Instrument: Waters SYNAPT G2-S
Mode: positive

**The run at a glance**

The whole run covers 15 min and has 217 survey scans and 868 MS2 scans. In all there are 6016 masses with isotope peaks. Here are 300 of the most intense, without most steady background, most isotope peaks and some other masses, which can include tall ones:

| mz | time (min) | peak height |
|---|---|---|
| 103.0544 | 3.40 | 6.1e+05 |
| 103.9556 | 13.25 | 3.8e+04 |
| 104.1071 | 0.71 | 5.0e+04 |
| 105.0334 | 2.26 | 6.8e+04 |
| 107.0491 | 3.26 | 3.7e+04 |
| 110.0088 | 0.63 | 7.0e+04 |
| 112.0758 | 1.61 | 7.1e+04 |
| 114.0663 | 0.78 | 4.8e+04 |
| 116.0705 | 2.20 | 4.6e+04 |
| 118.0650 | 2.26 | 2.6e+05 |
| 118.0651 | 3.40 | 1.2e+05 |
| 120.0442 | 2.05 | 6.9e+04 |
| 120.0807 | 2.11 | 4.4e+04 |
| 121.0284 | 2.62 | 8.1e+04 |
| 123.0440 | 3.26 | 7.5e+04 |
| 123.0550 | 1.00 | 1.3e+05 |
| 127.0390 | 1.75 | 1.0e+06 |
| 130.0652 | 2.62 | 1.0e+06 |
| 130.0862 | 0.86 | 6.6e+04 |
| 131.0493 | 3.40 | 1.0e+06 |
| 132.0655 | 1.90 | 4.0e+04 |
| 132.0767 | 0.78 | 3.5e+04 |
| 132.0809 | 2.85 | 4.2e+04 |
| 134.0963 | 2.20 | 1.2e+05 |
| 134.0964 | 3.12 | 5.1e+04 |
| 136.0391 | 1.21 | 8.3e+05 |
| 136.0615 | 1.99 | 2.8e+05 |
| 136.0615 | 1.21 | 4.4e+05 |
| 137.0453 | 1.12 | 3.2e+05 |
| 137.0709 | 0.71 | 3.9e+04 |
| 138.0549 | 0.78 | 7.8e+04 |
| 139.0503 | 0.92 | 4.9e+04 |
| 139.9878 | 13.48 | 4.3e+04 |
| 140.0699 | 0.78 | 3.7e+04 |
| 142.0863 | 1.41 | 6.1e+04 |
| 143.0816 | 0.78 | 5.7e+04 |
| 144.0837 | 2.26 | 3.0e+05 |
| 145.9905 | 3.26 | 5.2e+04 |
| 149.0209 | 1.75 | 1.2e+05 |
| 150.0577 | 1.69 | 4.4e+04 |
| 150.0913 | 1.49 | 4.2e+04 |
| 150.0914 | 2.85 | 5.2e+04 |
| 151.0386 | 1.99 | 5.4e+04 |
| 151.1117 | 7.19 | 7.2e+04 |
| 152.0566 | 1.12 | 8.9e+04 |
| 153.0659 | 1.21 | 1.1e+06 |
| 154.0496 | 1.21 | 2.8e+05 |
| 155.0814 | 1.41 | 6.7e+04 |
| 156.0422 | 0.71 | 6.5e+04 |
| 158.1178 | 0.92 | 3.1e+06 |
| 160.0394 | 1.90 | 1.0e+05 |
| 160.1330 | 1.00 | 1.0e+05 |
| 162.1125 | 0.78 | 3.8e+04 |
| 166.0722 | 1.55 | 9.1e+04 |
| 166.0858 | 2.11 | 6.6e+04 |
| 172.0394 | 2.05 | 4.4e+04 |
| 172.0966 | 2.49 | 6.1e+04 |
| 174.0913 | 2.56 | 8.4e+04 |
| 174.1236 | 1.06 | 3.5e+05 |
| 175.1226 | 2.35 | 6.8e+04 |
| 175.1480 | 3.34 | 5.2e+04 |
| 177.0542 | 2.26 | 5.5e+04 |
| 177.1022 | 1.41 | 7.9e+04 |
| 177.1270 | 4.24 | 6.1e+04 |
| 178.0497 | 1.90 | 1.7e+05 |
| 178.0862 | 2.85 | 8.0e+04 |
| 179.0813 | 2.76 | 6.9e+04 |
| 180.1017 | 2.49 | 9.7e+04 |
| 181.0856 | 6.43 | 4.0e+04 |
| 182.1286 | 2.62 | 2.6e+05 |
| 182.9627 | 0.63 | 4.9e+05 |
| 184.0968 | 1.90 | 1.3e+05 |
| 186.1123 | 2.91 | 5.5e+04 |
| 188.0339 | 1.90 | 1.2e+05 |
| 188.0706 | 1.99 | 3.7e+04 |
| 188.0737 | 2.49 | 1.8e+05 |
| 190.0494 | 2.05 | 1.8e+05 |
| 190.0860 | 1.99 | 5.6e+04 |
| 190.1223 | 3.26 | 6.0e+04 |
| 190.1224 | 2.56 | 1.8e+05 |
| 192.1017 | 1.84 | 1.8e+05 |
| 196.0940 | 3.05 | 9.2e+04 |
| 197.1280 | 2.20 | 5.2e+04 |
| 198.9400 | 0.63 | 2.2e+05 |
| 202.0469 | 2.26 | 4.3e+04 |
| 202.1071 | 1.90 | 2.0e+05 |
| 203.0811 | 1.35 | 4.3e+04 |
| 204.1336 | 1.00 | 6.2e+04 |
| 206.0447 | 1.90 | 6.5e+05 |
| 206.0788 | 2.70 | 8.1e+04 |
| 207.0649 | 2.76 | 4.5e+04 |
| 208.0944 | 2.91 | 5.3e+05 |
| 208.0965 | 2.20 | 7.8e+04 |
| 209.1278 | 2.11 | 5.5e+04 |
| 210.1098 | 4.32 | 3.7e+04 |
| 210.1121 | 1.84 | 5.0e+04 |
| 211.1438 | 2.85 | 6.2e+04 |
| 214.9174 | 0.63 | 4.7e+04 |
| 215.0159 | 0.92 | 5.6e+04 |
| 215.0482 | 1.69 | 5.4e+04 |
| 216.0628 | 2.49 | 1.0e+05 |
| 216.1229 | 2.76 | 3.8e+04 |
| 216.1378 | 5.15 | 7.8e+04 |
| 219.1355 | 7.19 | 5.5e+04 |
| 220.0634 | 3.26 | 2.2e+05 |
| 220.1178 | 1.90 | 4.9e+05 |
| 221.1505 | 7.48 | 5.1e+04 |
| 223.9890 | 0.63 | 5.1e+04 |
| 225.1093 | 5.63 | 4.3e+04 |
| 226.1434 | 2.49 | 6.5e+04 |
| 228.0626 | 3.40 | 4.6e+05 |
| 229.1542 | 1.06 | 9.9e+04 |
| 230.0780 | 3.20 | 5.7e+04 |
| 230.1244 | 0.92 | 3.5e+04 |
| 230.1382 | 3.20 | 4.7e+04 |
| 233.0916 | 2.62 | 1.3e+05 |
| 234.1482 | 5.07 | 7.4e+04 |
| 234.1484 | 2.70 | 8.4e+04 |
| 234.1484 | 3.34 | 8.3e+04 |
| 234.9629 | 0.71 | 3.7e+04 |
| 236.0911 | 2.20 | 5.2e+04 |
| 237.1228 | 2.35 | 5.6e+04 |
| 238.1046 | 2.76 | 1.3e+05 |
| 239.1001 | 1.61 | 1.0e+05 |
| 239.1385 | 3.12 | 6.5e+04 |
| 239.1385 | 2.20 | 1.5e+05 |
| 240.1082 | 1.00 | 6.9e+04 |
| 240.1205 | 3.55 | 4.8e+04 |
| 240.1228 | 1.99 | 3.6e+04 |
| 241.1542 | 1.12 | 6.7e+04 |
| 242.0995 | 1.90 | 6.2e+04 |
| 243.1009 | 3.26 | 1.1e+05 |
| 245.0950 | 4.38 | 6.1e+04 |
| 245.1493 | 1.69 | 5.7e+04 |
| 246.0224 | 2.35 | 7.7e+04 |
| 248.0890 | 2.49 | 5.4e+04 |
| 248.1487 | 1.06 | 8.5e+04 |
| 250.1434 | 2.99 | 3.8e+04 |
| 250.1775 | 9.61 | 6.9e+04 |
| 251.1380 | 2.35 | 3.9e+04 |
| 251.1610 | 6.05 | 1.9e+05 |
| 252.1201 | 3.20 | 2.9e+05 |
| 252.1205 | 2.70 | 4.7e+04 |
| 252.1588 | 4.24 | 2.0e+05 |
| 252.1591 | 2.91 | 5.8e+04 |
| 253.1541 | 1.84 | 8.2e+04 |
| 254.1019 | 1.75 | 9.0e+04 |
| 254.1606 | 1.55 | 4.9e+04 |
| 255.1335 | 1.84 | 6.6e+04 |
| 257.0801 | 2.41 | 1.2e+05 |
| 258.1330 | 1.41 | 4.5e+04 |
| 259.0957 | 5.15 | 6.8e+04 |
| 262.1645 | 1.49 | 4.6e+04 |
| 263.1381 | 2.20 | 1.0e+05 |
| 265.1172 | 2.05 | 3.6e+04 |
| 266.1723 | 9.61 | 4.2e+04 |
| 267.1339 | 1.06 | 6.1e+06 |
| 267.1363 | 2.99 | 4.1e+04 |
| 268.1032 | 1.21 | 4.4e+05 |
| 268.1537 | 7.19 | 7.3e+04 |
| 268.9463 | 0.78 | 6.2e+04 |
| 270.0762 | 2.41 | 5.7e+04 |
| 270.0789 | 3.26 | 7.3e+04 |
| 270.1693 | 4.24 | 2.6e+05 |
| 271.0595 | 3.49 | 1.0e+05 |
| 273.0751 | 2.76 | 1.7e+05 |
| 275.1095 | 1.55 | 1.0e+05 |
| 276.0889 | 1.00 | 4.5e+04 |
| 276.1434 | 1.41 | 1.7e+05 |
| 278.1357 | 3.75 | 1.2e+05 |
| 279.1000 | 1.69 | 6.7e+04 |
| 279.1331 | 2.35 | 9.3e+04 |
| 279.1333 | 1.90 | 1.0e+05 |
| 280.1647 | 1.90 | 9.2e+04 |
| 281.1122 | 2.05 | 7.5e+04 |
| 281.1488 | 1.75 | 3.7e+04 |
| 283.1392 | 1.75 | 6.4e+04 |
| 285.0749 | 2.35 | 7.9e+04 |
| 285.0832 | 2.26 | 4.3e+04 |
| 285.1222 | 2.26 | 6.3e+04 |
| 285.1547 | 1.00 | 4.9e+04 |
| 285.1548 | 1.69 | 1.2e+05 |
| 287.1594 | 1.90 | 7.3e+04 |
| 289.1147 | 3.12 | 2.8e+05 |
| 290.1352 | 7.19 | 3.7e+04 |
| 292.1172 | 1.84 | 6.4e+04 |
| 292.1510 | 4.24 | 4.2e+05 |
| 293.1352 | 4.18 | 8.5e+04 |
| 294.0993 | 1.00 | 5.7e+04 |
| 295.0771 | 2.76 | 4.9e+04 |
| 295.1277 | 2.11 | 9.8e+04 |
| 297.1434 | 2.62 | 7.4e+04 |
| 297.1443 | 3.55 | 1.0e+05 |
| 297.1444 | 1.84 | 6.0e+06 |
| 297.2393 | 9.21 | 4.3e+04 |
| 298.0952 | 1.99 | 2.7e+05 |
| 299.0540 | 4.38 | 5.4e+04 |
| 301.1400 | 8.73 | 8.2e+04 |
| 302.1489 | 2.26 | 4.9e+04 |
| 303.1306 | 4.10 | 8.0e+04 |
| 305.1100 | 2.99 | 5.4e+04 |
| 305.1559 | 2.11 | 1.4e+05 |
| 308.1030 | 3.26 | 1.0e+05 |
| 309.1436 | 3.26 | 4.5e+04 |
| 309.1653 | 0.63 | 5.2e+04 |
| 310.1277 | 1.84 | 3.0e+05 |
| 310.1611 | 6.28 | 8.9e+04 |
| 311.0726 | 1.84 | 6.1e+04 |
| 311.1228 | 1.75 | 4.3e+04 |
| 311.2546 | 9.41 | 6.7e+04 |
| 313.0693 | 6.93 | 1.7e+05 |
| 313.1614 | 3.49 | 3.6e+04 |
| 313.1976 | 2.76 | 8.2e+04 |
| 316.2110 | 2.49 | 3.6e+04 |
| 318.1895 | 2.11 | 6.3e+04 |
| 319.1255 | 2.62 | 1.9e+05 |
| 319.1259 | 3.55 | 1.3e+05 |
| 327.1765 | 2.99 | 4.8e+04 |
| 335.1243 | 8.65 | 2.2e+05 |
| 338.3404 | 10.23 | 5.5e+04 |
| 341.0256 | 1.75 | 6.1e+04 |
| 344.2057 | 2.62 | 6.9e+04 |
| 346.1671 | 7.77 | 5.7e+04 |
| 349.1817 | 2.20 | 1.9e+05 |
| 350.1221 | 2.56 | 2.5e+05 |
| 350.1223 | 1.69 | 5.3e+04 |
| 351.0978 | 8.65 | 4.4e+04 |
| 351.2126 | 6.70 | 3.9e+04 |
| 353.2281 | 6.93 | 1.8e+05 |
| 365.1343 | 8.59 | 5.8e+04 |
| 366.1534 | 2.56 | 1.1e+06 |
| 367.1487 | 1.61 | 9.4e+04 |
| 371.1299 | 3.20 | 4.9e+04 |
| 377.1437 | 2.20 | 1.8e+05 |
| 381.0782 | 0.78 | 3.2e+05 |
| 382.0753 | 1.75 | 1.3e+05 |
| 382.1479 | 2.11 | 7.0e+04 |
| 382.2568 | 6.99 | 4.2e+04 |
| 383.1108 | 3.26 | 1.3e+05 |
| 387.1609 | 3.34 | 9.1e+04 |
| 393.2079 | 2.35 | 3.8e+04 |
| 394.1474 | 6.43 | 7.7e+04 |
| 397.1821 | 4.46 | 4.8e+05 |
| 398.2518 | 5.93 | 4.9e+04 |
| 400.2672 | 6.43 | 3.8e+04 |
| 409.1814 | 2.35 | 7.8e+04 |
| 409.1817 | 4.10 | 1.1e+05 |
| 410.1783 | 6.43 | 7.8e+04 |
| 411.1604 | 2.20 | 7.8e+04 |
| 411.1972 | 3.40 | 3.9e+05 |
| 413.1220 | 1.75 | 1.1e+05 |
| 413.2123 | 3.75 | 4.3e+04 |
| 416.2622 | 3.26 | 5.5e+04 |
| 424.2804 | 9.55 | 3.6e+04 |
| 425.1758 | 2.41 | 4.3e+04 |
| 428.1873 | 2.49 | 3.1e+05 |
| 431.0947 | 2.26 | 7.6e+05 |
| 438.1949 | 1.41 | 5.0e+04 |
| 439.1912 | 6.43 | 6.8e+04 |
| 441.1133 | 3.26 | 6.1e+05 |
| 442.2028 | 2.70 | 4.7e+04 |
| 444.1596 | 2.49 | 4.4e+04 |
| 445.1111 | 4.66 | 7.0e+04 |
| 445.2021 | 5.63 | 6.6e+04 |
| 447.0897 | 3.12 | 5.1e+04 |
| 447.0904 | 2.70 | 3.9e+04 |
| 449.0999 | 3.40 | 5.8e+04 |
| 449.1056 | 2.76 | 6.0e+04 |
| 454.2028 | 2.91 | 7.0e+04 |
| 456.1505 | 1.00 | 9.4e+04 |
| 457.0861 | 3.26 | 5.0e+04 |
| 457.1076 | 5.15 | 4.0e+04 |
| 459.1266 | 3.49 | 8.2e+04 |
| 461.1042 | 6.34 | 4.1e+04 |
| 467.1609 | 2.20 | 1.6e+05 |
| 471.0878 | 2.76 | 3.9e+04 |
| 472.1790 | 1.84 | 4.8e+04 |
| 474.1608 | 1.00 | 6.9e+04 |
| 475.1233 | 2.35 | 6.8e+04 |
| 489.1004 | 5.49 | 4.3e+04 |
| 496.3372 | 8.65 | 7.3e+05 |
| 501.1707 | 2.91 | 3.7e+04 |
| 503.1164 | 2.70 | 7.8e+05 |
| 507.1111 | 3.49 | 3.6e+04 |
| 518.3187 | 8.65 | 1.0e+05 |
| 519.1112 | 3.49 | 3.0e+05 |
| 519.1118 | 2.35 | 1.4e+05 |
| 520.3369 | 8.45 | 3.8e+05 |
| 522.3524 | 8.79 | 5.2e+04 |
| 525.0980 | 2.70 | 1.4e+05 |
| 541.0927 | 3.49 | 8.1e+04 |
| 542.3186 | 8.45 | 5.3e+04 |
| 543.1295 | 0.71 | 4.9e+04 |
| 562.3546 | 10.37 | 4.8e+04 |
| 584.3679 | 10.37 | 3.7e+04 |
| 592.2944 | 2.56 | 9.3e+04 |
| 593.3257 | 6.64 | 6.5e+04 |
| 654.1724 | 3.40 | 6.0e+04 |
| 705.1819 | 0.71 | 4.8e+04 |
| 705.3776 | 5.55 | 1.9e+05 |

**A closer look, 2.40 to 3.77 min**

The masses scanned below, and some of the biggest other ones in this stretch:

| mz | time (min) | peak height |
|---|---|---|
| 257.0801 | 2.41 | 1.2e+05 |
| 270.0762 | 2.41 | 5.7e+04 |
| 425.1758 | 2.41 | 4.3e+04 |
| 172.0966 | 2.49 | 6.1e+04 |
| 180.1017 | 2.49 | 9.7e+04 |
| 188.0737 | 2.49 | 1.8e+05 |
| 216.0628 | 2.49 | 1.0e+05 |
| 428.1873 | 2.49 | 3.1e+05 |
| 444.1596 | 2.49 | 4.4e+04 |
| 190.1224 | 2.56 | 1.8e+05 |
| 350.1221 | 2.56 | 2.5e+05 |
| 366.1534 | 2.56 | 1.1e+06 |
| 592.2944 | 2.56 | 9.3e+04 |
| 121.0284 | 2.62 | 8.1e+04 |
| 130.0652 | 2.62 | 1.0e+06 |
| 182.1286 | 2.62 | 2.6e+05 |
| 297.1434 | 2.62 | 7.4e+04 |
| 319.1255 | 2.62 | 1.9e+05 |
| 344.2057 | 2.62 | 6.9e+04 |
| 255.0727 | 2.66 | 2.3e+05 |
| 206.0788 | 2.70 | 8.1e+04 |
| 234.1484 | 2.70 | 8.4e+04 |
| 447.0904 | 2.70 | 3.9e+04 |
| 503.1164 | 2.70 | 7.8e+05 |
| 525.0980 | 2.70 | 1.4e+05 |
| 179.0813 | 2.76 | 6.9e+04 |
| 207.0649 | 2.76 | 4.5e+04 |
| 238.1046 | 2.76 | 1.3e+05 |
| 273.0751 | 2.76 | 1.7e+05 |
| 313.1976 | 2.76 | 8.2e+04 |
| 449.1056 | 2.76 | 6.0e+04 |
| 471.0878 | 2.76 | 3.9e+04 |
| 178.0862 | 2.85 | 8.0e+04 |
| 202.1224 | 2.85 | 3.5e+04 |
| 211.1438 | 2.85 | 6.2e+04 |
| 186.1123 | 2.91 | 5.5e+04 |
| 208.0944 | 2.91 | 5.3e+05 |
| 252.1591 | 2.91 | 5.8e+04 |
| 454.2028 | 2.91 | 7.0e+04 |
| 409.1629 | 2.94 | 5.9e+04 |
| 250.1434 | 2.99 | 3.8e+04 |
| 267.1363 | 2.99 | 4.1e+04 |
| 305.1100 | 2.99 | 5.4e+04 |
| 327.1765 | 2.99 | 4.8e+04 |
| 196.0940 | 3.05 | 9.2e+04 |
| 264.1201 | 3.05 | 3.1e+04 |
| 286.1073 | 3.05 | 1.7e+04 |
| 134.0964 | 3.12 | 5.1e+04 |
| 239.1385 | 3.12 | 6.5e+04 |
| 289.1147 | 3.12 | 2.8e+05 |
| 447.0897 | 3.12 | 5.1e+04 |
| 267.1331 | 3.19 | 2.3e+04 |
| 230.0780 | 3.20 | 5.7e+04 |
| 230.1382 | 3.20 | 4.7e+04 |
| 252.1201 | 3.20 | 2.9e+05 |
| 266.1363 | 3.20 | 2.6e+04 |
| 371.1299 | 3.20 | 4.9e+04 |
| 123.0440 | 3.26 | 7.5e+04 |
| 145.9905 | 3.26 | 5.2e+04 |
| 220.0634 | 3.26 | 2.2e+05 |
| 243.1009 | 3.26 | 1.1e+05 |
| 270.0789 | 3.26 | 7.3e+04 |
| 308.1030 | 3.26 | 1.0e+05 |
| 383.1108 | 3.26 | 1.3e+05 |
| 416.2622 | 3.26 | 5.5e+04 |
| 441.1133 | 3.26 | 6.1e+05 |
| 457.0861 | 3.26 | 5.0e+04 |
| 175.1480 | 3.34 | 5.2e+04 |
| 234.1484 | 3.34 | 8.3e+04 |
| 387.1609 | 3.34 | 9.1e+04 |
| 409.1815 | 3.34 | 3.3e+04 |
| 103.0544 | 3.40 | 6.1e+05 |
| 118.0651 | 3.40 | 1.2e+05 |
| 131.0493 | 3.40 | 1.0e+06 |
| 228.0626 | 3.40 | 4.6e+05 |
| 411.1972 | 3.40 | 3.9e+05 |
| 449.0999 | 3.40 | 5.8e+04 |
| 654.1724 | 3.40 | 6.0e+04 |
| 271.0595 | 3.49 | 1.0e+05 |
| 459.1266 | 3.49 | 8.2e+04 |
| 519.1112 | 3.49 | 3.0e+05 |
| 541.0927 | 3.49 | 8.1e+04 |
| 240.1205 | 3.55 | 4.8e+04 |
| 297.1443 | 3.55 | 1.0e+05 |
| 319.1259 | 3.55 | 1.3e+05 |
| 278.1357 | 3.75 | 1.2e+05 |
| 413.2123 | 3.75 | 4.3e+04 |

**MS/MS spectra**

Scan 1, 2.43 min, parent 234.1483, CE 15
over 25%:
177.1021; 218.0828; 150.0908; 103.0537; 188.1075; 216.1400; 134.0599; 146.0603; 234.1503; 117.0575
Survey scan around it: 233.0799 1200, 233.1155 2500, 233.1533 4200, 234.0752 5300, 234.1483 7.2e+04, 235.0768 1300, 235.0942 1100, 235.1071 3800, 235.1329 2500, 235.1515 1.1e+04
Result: Ion formula probably C14H20NO2+.

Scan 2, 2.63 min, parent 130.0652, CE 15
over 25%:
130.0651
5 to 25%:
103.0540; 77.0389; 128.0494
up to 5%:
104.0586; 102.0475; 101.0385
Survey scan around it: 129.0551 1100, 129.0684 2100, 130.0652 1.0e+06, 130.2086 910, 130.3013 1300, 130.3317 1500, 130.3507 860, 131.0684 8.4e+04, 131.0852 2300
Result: Ion formula C9H8N+; adduct and structure open.
Peak formulas, by exact mass: 77.0389 C6H5+; 101.0385 C8H5+; 103.0540 C8H7+; 130.0651 C9H8N+ precursor

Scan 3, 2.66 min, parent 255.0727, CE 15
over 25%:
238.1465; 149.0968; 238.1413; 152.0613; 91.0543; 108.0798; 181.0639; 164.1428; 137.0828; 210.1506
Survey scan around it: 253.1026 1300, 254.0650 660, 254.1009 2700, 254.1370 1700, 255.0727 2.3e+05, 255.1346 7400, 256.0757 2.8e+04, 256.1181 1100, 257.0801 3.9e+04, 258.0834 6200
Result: By mass alone: 91.0543 C7H7+. Commonly read as 91.0543 (benzyl or tropylium), though other structures fit.

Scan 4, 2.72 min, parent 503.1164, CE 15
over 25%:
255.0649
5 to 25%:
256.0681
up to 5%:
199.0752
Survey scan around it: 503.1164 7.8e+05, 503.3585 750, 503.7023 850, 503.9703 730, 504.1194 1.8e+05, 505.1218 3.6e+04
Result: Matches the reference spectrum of Malonyldaidzin. Formula C24H22O12, ion [M+H]+, structure O=C(O)CC(=O)OCC1OC(Oc2ccc3c(=O)c(-c4ccc(O)cc4)coc3c2)C(O)C(O)C1O. Stereochemistry is not determined. Class: Phenylpropanoids and polyketides > Isoflavonoids.
Peak formulas, by exact mass: 199.0752 C13H11O2+; 255.0649 C15H11O4+

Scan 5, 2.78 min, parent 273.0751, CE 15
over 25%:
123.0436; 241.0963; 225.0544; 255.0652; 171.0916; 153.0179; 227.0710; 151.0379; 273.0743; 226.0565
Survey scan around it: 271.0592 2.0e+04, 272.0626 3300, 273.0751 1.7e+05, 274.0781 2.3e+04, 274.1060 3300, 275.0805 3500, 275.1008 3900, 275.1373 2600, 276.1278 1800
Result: Ion formula C15H13O5+; adduct and structure open.
Peak formulas, by exact mass: 123.0436 C7H7O2+; 151.0379 C8H7O3+; 153.0179 C7H5O4+; 225.0544 C14H9O3+; 227.0710 C14H11O3+; 255.0652 C15H11O4+; 273.0743 C15H13O5+ precursor
Chance of each structure for C15H12O5 [M+H]+: BIDD:ER0071, O=C1c2c(O)cc(O)cc2OCC1c1ccc(O)cc1 0.25; 6-Hydroxydihydrodaidzein, O=C1c2cc(O)c(O)cc2OCC1c1ccc(O)cc1 0.15; 6,7-dihydroxy-3-(3-hydroxyphenyl)-2,3-dihydrochromen-4-one, O=C1c2cc(O)c(O)cc2OCC1c1cccc(O)c1 0.07; something else 0.53

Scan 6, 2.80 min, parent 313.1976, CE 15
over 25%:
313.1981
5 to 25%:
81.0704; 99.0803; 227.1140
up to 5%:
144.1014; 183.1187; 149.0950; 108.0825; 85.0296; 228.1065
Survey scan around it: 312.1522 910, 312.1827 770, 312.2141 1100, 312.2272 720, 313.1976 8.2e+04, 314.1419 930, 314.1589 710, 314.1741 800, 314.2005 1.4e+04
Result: By mass alone: 81.0704 C6H9+.

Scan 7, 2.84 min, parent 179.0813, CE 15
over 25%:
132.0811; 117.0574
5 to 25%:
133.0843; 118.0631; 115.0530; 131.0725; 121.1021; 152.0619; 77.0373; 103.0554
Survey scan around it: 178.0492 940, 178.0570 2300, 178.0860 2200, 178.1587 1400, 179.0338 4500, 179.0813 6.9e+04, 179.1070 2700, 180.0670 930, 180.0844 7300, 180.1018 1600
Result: Ion formula C9H11N2O2+; adduct and structure open.

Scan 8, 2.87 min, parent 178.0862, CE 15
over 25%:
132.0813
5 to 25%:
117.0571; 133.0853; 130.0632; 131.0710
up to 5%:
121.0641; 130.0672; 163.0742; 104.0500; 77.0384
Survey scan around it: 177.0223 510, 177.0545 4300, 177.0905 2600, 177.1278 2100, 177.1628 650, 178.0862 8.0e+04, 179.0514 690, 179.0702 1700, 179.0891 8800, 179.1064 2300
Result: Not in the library, but it fragments like 3-Methyl-L-phenylalanine (Cc1cccc(CC(N)C(=O)O)c1) offset by -2.0157 = -H2. Formula C10H11NO2, [M+H]+. The formula is firmer than the structure.
Peak formulas, by exact mass: 77.0384 C6H5+; 104.0500 C7H6N+; 117.0571 C8H7N+•; 121.0641 C8H9O+; 132.0813 C9H10N+

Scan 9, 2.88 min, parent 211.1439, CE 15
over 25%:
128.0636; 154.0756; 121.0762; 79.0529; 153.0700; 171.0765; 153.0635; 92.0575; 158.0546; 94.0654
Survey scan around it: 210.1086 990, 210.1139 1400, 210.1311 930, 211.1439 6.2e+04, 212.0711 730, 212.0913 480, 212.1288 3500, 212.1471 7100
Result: By mass alone: 94.0654 C6H8N+.

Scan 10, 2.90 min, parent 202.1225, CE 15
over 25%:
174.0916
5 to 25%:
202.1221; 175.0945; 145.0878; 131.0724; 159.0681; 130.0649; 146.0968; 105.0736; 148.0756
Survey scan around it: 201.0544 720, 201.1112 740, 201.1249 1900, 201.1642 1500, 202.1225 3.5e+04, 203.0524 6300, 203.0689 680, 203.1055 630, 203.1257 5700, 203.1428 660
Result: C13H16NO+; most likely C13H15NO as [M+H]+. No structure assigned.
Peak formulas, by exact mass: 130.0649 C9H8N+; 131.0724 C9H9N+•; 145.0878 C10H11N+•; 146.0968 C10H12N+; 148.0756 C9H10NO+; 159.0681 C10H9NO+•; 174.0916 C11H12NO+; 202.1221 C13H16NO+ precursor
Chance of each structure for C13H15NO [M+H]+: 6-ethoxy-2,4-dimethylquinoline, CCOc1ccc2nc(C)cc(C)c2c1 0.39; something else 0.61

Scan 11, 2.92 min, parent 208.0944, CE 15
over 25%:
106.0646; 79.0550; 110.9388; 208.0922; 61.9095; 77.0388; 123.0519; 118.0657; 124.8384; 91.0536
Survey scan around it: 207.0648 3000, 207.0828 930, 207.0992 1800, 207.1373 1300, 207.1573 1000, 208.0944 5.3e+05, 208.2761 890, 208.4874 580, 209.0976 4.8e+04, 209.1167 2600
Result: By mass alone: 106.0646 C7H8N+, 91.0536 C7H7+, 79.0550 C6H7+. Commonly read as 91.0536 (benzyl or tropylium), though other structures fit.

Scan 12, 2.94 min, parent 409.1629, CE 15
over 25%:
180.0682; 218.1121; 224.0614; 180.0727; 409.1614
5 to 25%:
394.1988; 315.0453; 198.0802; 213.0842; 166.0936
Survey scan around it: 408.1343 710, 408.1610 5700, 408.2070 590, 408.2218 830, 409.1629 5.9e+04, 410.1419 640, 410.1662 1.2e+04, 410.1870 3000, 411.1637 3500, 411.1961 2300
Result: Unknown.

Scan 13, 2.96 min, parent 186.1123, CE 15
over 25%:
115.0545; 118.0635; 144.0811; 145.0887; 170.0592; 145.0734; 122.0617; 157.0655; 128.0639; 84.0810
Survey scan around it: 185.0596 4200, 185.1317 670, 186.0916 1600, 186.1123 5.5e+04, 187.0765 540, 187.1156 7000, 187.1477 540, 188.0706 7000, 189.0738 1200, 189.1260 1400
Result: Ion formula probably C9H16NO3+. Much of the strong signal is not assigned to this ion.

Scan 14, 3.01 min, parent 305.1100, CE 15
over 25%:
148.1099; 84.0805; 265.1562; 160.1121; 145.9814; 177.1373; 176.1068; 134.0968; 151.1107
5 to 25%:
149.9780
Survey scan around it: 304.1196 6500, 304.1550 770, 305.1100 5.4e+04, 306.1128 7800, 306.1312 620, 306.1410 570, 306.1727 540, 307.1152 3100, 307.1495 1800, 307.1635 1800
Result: By mass alone: 134.0968 C9H12N+, 84.0805 C5H10N+. Commonly read as 84.0805 (lysine or pipecolate immonium), though other structures fit.

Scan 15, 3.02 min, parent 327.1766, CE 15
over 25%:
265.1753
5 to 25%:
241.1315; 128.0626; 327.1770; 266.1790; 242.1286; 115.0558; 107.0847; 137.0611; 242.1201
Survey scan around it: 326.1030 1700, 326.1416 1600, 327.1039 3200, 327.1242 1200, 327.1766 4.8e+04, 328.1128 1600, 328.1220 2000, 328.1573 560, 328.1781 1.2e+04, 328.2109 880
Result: By mass alone: 107.0847 C8H11+.

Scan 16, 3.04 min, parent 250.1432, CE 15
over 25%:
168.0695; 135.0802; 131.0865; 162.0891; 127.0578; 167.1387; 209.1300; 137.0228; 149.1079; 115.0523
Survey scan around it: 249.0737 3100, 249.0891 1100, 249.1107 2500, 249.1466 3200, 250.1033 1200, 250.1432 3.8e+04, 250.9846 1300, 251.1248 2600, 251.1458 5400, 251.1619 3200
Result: Ion formula probably C14H20NO3+. Much of the strong signal is not assigned to this ion.

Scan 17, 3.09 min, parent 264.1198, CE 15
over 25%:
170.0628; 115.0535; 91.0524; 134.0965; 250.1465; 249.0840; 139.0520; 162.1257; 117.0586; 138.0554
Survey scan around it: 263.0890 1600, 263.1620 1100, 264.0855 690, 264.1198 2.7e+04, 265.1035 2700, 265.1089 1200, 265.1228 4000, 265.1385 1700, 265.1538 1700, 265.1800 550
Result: By mass alone: 138.0554 C7H8NO2+, 134.0965 C9H12N+.

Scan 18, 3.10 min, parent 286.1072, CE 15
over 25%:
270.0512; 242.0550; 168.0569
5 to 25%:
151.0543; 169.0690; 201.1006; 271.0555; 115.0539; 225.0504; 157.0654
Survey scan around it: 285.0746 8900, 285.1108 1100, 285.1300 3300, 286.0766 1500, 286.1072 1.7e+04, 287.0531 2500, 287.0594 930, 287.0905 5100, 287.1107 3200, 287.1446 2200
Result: Precursor loses C5H7NO3 to 157.0654. By mass alone: 115.0539 C9H7+.

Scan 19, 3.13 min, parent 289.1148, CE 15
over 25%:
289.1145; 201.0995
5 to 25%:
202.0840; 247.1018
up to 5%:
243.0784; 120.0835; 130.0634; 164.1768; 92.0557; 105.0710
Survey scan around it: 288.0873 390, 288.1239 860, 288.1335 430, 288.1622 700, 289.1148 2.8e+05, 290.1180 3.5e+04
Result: Ion formula probably C13H18N2NaO4+.
Peak formulas, by exact mass: 130.0634 C7H9NNa+; 201.0995 C10H14N2NaO+; 202.0840 C10H13NNaO2+; 289.1145 C13H18N2NaO4+ precursor

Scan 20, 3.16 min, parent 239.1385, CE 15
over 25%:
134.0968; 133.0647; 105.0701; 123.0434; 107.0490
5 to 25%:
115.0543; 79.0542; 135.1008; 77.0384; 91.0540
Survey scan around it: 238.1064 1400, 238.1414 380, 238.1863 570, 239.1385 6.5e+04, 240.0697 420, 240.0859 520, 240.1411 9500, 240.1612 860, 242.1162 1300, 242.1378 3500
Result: C12H19N2O3+; most likely C12H18N2O3 as [M+H]+. No structure assigned. Likely class: Carboxylic acids and derivatives. This scan alone may not settle the call.
Peak formulas, by exact mass: 77.0384 C6H5+; 79.0542 C6H7+; 91.0540 C7H7+; 105.0701 C8H9+; 107.0490 C7H7O+; 115.0543 C9H7+; 123.0434 C7H7O2+; 133.0647 C9H9O+; 134.0968 C9H12N+
Chance of each structure for C12H18N2O3 [M+H]+: CC(=O)NC(CCCCn1cccc1)C(=O)O (in silico) 0.19; something else 0.81

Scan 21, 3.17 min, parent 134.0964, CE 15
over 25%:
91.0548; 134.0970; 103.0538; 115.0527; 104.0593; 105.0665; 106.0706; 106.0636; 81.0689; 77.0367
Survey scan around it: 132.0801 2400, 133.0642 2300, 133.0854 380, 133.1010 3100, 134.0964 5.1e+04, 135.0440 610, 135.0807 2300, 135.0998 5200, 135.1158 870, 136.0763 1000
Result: Comes out with scan 20, whose fragments include this mass, so it may be a piece formed before the scan. Going by this scan only: Ion formula C9H12N+; adduct and structure open.

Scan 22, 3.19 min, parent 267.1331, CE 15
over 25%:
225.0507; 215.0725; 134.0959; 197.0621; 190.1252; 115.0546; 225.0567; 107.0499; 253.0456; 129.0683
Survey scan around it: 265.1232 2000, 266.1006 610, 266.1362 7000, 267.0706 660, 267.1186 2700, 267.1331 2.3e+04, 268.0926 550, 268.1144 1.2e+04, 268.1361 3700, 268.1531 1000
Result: Ion formula probably C13H19N2O4+. The call may need more than this one scan. Much of the strong signal is not assigned to this ion.

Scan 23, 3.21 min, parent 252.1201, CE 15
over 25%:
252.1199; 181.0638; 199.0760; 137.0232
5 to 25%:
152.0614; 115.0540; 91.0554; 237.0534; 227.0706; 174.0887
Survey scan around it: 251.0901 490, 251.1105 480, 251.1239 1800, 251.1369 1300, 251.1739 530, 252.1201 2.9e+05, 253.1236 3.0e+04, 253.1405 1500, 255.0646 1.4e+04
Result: No confident match or formula.

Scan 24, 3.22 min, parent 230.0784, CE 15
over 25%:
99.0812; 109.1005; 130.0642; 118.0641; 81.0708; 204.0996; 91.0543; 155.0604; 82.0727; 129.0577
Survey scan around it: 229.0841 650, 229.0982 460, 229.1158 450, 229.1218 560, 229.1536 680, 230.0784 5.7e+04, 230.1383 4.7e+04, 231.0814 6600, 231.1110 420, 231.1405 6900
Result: By mass alone: 130.0642 C9H8N+, 99.0812 C6H11O+, 91.0543 C7H7+, 81.0708 C6H9+. Commonly read as 130.0642 (indole methylene), 91.0543 (benzyl or tropylium), though other structures fit.

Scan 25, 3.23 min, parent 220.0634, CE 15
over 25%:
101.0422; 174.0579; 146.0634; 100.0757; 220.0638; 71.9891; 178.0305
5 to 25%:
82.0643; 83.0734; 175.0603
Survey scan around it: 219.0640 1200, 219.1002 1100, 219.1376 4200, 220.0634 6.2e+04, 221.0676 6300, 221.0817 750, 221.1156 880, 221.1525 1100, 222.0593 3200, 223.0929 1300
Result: C8H14NO4S+; most likely C8H13NO4S as [M+H]+. No structure assigned.
Peak formulas, by exact mass: 82.0643 C5H8N+; 100.0757 C5H10NO+; 101.0422 C5H9S+; 146.0634 C6H12NOS+; 174.0579 C7H12NO2S+; 220.0638 C8H14NO4S+ precursor

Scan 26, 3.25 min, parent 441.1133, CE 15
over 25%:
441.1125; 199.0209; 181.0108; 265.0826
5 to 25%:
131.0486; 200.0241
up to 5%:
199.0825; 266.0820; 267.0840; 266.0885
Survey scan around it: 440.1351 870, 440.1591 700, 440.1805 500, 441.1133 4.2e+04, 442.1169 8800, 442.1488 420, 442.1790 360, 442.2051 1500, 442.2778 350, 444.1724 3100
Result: C21H22NaO9+; most likely C21H22O9 as [M+Na]+. No structure assigned.
Peak formulas, by exact mass: 131.0486 C9H7O+; 181.0108 C6H6NaO5+; 199.0209 C6H8NaO6+; 265.0826 C15H14NaO3+; 267.0840 C11H16NaO6+; 441.1125 C21H22NaO9+ precursor
Chance of each structure for C21H22O9 [M+Na]+: Equol 4'-O-glucuronide, O=C(O)C1OC(Oc2ccc(C3COc4cc(O)ccc4C3)cc2)C(O)C(O)C1O 0.12; Equol 7-O-glucuronide, O=C(O)C1OC(Oc2ccc3c(c2)OCC(c2ccc(O)cc2)C3)C(O)C(O)C1O 0.10; something else 0.78

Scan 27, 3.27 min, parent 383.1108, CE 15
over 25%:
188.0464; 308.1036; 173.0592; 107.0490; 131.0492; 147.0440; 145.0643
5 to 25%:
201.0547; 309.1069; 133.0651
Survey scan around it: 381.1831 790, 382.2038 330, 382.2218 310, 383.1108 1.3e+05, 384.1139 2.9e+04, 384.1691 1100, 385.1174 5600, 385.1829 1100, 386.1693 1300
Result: C21H19O7+; most likely C21H18O7 as [M+H]+. No structure assigned.
Peak formulas, by exact mass: 107.0490 C7H7O+; 131.0492 C9H7O+; 133.0651 C9H9O+; 145.0643 C10H9O+; 147.0440 C9H7O2+; 173.0592 C11H9O2+; 188.0464 C11H8O3+•; 201.0547 C12H9O3+; 308.1036 C19H16O4+•

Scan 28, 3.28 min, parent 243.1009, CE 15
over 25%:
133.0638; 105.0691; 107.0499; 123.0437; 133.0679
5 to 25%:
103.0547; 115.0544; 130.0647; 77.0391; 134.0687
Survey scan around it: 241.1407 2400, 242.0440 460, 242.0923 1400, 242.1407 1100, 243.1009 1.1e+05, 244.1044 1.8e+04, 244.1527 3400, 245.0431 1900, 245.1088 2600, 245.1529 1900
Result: Formula C15H14O3, ion [M+H]+. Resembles Equol (Oc1ccc(C2COc3cc(O)ccc3C2)cc1) but not peak for peak; possibly an isomer. (Phenylpropanoids and polyketides > Isoflavonoids).
Peak formulas, by exact mass: 103.0547 C8H7+; 105.0691 C8H9+; 107.0499 C7H7O+; 123.0437 C7H7O2+; 133.0638 C9H9O+

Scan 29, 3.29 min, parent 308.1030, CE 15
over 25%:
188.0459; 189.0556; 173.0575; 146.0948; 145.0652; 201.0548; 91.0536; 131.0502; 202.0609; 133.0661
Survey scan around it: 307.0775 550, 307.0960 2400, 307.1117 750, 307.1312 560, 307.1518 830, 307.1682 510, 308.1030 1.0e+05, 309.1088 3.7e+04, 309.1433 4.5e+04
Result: Comes out with scan 27, which has this ion among its fragments, so it may be a piece formed before the scan. Without that clue: By mass alone: 91.0536 C7H7+. Commonly read as 91.0536 (benzyl or tropylium), though other structures fit.

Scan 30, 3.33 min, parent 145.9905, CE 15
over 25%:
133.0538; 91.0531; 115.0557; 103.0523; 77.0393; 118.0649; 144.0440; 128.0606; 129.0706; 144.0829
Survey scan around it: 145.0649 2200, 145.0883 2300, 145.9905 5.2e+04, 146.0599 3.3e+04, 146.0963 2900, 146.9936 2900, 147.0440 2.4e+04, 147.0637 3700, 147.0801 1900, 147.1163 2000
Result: Unknown.

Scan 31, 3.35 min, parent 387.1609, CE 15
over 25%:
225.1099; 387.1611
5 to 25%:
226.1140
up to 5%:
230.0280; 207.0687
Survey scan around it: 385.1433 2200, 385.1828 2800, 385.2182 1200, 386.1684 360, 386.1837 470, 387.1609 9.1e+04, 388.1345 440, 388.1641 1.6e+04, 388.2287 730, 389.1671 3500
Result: Ion formula probably C16H28NaO9+.
Peak formulas, by exact mass: 225.1099 C10H18NaO4+; 387.1611 C16H28NaO9+ precursor

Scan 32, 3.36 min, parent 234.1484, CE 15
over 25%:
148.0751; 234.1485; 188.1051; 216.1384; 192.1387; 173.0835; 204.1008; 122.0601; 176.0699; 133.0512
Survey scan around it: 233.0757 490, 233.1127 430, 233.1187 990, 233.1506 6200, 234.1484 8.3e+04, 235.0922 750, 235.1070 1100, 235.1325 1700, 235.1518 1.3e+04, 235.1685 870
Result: Ion formula C14H20NO2+; adduct and structure open.
Peak formulas, by exact mass: 122.0601 C7H8NO+; 133.0512 C8H7NO+•; 148.0751 C9H10NO+; 173.0835 C11H11NO+•; 176.0699 C10H10NO2+; 192.1387 C12H18NO+; 204.1008 C12H14NO2+; 216.1384 C14H18NO+; 234.1485 C14H20NO2+ precursor

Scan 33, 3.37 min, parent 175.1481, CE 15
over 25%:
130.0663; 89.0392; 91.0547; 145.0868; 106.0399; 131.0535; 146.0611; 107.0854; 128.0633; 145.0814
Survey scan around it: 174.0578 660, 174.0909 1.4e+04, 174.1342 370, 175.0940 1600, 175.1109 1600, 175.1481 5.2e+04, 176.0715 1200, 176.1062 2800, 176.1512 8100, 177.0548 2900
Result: Ion formula probably C13H19+. This scan alone may not settle the call.

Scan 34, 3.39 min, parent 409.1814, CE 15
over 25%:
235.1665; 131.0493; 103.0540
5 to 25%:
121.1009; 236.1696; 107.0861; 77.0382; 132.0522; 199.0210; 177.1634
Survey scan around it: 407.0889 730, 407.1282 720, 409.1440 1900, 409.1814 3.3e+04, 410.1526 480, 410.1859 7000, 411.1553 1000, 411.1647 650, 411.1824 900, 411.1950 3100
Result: By mass alone: 121.1009 C9H13+, 107.0861 C8H11+, 103.0540 C8H7+, 77.0382 C6H5+.

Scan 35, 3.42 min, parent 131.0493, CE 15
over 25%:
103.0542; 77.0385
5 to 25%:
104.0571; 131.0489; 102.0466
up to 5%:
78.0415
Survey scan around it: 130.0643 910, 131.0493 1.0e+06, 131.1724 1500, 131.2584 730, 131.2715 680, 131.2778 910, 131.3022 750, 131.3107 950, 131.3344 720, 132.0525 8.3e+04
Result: Ion formula C9H7O+; adduct and structure open.
Peak formulas, by exact mass: 77.0385 C6H5+; 103.0542 C8H7+; 131.0489 C9H7O+ precursor

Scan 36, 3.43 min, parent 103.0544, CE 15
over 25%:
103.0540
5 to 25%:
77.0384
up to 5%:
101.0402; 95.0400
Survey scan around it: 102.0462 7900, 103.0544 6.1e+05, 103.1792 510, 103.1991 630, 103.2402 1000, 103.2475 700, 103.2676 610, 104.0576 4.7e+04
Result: Appears at about the same time as scan 35, whose fragments include this mass, so it may be a piece broken off in the ion source. Going by this scan only: Ion formula probably C8H7+.
Peak formulas, by exact mass: 77.0384 C6H5+; 103.0540 C8H7+ precursor

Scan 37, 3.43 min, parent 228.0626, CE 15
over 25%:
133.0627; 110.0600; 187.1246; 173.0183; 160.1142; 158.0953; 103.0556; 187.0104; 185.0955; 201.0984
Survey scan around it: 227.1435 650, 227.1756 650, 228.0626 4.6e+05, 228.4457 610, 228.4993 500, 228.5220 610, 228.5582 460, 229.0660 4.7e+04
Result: No confident match or formula.

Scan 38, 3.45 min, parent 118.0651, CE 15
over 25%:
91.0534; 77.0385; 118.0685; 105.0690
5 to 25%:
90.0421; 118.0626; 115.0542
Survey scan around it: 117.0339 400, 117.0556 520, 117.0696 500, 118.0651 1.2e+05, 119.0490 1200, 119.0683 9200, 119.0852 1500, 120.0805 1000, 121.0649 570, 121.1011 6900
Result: By mass alone: 91.0534 C7H7+, 77.0385 C6H5+. Commonly read as 91.0534 (benzyl or tropylium), though other structures fit.

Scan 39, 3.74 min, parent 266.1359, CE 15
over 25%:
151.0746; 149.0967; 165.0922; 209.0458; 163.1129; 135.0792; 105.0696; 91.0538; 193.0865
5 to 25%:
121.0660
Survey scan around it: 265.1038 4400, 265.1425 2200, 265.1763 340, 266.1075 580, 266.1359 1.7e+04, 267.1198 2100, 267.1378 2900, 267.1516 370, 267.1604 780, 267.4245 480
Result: Not annotated.

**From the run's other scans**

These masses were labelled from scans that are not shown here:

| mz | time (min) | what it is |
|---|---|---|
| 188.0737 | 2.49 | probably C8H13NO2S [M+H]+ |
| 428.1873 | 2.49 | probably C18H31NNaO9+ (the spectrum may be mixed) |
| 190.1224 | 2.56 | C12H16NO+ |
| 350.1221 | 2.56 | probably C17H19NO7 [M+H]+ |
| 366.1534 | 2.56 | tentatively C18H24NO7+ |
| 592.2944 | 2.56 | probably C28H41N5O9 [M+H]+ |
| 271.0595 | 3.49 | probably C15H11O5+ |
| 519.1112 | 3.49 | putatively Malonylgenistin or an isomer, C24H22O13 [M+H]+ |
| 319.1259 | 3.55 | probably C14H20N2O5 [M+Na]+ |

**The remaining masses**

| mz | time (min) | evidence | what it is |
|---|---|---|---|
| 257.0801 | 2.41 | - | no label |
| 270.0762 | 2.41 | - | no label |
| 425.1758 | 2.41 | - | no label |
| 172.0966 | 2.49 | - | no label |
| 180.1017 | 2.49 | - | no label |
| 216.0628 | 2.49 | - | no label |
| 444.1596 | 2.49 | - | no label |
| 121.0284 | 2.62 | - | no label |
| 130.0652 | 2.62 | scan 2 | C9H8N+ |
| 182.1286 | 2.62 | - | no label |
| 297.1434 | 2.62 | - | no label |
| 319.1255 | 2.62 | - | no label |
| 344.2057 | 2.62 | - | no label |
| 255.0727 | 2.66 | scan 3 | no label |
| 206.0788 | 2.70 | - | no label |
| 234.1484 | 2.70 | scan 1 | tentatively C14H20NO2+ |
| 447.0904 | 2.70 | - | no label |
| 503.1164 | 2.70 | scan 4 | putatively Malonyldaidzin or an isomer, C24H22O12 [M+H]+ |
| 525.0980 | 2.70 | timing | probably [M+Na]+ of the molecule that gives 503.1164 (putatively Malonyldaidzin or an isomer) |
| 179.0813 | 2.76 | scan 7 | probably C9H11N2O2+ |
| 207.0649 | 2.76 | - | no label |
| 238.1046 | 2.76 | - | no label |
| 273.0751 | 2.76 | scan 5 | C15H13O5+ |
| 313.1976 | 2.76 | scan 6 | no label |
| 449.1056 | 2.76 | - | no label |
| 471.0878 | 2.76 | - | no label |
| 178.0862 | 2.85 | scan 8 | probably C10H11NO2 [M+H]+ |
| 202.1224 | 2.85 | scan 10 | probably C13H15NO [M+H]+ |
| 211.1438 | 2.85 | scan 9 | no label |
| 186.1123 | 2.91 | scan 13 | tentatively C9H16NO3+ (the spectrum may be mixed) |
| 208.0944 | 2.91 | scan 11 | no label |
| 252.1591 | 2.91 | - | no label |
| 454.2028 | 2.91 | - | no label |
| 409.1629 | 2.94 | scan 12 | no label |
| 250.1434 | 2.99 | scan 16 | tentatively C14H20NO3+ (the spectrum may be mixed) |
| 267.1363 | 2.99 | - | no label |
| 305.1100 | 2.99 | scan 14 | no label |
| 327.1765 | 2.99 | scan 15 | no label |
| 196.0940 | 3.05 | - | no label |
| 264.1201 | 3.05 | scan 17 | no label |
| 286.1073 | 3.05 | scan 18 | no label |
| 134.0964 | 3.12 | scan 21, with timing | C9H12N+, probably an in-source fragment of the molecule that gives 239.1385 (C12H18N2O3) |
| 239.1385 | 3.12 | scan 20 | probably C12H18N2O3 [M+H]+ |
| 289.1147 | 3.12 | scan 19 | tentatively C13H18N2NaO4+ |
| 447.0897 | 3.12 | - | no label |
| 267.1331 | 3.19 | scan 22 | tentatively C13H19N2O4+ (the spectrum may be mixed) |
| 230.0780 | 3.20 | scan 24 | no label |
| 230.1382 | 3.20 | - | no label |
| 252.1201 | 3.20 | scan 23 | no label |
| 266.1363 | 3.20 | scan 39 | no label |
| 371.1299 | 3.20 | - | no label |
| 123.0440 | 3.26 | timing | probably an in-source fragment of the molecule that gives 243.1009 (tentatively Equol or an isomer) |
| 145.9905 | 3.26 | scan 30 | no label |
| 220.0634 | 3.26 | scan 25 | probably C8H13NO4S [M+H]+ |
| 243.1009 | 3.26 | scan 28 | tentatively Equol or an isomer, C15H14O3 [M+H]+ |
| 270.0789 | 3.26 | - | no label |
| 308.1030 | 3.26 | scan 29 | no label |
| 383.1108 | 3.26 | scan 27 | probably C21H18O7 [M+H]+ |
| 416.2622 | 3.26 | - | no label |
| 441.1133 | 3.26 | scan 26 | probably C21H22O9 [M+Na]+ |
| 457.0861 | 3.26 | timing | probably [M+K]+ of the molecule that gives 441.1133 (C21H22O9) |
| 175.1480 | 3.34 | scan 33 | tentatively C13H19+ |
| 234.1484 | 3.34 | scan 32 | C14H20NO2+ |
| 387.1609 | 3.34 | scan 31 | tentatively C16H28NaO9+ |
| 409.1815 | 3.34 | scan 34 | no label |
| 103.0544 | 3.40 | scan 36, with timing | C8H7+, probably an in-source fragment of the molecule that gives 131.0493 (C9H7O+) |
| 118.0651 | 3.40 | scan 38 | no label |
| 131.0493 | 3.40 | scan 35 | C9H7O+ |
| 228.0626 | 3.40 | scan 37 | no label |
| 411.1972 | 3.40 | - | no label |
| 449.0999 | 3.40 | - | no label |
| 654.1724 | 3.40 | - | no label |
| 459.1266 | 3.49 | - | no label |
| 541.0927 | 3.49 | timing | probably [M+Na]+ of the molecule that gives 519.1112 (putatively Malonylgenistin or an isomer) |
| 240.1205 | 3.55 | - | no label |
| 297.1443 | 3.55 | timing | probably [M+H]+ of the molecule that gives 319.1259 (C14H20N2O5) |
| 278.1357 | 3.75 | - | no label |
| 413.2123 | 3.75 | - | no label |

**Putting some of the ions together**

- At 2.70 min, 2 masses probably come from one molecule, putatively Malonyldaidzin or an isomer (C24H22O12): 503.1164 [M+H]+ and 525.0980 [M+Na]+.
- At 3.12 min, 2 masses probably come from one molecule, C12H18N2O3: 239.1385 [M+H]+ and 134.0964 fragment.
- At 3.26 min, 2 masses probably come from one molecule, tentatively Equol or an isomer (C15H14O3): 243.1009 [M+H]+ and 123.0440 fragment.
- At 3.26 min, 2 masses probably come from one molecule, C21H22O9: 441.1133 [M+Na]+ and 457.0861 [M+K]+.
- At 3.49 min, 2 masses probably come from one molecule, putatively Malonylgenistin or an isomer (C24H22O13): 519.1112 [M+H]+ and 541.0927 [M+Na]+.
- At 3.55 min, 2 masses probably come from one molecule, C14H20N2O5: 319.1259 [M+Na]+ and 297.1443 [M+H]+.